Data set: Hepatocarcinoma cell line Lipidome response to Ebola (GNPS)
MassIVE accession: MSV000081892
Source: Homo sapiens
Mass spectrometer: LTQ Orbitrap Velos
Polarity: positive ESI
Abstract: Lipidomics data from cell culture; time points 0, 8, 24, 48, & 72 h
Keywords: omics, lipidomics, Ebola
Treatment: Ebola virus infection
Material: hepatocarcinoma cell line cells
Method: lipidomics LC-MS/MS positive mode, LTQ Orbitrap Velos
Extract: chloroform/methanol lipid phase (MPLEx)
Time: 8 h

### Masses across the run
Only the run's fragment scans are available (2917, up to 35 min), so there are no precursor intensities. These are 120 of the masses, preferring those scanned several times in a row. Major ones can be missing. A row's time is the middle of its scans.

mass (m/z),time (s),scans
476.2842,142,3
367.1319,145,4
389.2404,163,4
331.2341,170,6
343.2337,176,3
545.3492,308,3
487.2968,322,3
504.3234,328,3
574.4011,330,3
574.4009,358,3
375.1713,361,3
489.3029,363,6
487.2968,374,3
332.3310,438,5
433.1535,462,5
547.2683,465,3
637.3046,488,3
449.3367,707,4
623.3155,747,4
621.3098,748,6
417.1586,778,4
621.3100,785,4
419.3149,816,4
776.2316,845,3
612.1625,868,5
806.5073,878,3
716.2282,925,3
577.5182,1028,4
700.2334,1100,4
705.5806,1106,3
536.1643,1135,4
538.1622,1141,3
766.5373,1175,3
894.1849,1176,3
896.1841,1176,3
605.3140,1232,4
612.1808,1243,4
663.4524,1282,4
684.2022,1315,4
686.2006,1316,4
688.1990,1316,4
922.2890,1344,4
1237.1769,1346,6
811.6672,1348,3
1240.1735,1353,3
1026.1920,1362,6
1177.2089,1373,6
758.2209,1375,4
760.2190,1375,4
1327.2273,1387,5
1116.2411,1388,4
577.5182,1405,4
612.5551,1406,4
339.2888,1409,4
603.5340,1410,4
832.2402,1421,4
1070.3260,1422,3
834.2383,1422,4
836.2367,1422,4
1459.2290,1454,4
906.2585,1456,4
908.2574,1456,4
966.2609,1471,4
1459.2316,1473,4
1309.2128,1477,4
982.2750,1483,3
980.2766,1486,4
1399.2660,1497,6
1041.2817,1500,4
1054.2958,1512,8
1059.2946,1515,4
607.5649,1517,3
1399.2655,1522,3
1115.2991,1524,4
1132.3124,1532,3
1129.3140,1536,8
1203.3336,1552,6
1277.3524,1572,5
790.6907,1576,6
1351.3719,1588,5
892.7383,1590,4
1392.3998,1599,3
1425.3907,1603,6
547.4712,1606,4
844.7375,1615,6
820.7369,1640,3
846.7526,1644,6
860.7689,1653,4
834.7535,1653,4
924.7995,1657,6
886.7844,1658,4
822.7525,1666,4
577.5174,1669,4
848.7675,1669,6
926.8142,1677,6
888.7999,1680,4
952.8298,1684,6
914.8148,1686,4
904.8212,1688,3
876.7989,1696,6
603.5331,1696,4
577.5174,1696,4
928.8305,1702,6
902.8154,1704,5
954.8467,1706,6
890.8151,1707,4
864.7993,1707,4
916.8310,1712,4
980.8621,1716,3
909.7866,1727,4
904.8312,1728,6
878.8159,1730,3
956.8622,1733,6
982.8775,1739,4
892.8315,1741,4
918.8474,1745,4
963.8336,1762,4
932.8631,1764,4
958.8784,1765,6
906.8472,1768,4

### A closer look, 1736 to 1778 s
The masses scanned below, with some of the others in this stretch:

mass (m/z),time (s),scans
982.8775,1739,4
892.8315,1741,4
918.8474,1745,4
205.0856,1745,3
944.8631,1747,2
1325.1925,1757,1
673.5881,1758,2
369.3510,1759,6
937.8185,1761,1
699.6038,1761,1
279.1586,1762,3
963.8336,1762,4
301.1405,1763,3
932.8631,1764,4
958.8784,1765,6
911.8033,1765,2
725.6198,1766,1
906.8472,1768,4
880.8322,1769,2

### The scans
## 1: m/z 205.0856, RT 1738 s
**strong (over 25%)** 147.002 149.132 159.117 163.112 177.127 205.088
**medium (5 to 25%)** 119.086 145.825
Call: The ion is C12H13O3+. A better scan would help confirm this.

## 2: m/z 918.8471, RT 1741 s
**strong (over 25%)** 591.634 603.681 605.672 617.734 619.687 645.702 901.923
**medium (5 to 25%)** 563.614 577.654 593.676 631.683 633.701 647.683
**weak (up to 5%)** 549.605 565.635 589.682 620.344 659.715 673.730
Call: Best ion formula, uncertain: C58H112NO6+.

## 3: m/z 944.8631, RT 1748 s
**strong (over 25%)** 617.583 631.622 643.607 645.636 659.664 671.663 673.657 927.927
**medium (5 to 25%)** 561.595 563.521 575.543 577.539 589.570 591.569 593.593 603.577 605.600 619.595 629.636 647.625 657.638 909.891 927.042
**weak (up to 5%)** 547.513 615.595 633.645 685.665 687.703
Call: Best ion formula, uncertain: C60H114NO6+.

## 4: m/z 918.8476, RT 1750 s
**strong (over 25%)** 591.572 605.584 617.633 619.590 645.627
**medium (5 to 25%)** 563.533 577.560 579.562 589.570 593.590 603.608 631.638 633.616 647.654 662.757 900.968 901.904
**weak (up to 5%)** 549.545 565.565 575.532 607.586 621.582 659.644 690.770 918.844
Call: Best ion formula, uncertain: C58H112NO6+.

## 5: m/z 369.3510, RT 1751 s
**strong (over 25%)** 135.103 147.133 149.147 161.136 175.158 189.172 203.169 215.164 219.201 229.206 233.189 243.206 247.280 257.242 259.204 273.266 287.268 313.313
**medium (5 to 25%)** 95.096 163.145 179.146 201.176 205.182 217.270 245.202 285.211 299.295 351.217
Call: Best ion formula, uncertain: C27H45+. A better scan would help confirm this. Much of the strong signal is not assigned to this ion.

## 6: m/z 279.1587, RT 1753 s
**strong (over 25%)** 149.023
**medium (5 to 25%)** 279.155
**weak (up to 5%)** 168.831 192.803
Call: C16H23O4+; most likely C16H22O4 as [M+H]+. No structure assigned. (p = 0.77). Likely class: Benzene and substituted derivatives.
Structure candidates for C16H22O4 [M+H]+, most likely first: Dibutyl phthalate, CCCCOC(=O)c1ccccc1C(=O)OCCCC, p=27%; Diisobutyl phthalate, CC(C)COC(=O)c1ccccc1C(=O)OCC(C)C, p=7%; Octyl hydrogen phthalate, CCCCCCCCOC(=O)c1ccccc1C(=O)O, p=7%; other, p=59%
Peak assignments: 149.023 = C8H5O3+

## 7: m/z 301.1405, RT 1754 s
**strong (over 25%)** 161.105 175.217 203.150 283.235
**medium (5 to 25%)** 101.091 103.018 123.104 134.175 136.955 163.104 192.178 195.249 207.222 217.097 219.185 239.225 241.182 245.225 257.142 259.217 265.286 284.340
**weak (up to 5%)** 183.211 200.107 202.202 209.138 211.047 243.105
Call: Best ion formula, uncertain: C16H22NaO4+. A better scan would help confirm this. Much of the strong signal is not assigned to this ion.

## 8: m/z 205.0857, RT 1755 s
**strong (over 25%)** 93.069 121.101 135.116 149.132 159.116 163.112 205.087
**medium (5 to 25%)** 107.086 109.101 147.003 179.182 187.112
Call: The ion is C12H13O3+. A better scan would help confirm this.

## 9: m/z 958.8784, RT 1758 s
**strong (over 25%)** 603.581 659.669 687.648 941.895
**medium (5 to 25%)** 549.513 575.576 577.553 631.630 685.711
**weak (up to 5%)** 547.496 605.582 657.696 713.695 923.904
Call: Best ion formula, uncertain: C61H116NO6+.
Peak assignments: 575.576 = C39H75O2+; 659.669 = C45H87O2+; 687.648 = C42H87O6+

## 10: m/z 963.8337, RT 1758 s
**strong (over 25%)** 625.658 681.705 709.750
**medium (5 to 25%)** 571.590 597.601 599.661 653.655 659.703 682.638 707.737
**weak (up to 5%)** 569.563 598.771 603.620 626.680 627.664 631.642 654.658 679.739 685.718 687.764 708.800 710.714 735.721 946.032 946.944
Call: Best ion formula, uncertain: C61H112NaO6+. A better scan would help confirm this.

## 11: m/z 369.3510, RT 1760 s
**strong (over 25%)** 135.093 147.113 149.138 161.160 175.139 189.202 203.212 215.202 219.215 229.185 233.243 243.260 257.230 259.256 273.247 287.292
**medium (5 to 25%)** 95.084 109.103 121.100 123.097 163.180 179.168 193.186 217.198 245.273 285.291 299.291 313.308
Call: Best ion formula, uncertain: C27H45+. A better scan would help confirm this. Much of the strong signal is not assigned to this ion.

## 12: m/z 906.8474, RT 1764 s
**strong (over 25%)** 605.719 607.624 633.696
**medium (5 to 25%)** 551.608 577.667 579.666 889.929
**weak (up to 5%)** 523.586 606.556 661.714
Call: Best ion formula, uncertain: C57H112NO6+.

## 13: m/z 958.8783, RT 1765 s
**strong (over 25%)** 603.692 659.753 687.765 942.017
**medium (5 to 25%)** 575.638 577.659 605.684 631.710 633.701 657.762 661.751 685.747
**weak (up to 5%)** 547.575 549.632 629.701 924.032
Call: Best ion formula, uncertain: C61H116NO6+.

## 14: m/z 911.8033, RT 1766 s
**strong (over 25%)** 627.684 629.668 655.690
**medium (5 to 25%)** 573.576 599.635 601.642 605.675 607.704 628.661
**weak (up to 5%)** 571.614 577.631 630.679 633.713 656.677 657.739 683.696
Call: The ion is C57H108NaO6+. A better scan would help confirm this.

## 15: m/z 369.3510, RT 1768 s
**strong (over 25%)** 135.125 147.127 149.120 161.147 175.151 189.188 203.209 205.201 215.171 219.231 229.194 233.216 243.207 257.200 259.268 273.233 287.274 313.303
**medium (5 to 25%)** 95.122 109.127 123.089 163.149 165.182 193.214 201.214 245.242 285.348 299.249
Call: Best ion formula, uncertain: C27H45+. A better scan would help confirm this. Much of the strong signal is not assigned to this ion.

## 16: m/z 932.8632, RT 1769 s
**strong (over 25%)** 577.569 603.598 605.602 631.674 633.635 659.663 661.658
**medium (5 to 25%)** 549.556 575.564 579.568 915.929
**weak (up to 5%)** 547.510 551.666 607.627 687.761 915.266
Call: Best ion formula, uncertain: C59H114NO6+. A better scan would help confirm this.

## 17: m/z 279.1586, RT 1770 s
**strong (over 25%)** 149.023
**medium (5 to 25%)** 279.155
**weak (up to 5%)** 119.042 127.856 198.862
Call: C16H23O4+; most likely C16H22O4 as [M+H]+. No structure assigned. (p = 0.77). Likely class: Benzene and substituted derivatives.
Structure candidates for C16H22O4 [M+H]+, most likely first: Dibutyl phthalate, CCCCOC(=O)c1ccccc1C(=O)OCCCC, p=27%; Diisobutyl phthalate, CC(C)COC(=O)c1ccccc1C(=O)OCC(C)C, p=7%; Octyl hydrogen phthalate, CCCCCCCCOC(=O)c1ccccc1C(=O)O, p=7%; other, p=59%
Peak assignments: 149.023 = C8H5O3+

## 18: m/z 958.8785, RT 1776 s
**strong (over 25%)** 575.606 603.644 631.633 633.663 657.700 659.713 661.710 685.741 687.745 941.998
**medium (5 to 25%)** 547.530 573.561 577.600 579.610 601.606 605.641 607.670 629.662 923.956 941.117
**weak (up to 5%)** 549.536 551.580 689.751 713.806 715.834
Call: Best ion formula, uncertain: C61H116NO6+.

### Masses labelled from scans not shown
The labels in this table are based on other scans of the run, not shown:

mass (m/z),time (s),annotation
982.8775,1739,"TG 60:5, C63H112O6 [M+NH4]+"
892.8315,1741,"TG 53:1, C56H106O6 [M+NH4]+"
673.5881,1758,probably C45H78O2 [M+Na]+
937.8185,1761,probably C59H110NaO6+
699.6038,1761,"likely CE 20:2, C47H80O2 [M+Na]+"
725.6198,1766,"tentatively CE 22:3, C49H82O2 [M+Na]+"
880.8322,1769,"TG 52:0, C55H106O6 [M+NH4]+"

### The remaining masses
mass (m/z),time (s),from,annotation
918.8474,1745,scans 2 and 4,tentatively C58H112NO6+
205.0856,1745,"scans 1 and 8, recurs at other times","probably C12H13O3+ (perhaps background, or a peak's tail)"
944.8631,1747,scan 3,tentatively C60H114NO6+
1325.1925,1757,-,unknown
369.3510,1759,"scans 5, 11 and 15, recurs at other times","tentatively C27H45+ (the spectrum may be mixed) (perhaps background, or a peak's tail)"
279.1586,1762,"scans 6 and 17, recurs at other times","probably C16H22O4 [M+H]+ (perhaps background, or a peak's tail)"
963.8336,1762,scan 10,tentatively C61H112NaO6+
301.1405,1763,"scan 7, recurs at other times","tentatively C16H22NaO4+ (the spectrum may be mixed) (perhaps background, or a peak's tail)"
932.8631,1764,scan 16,tentatively C59H114NO6+
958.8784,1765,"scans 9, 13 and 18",tentatively C61H116NO6+
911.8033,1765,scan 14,probably C57H108NaO6+
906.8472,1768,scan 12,tentatively C57H112NO6+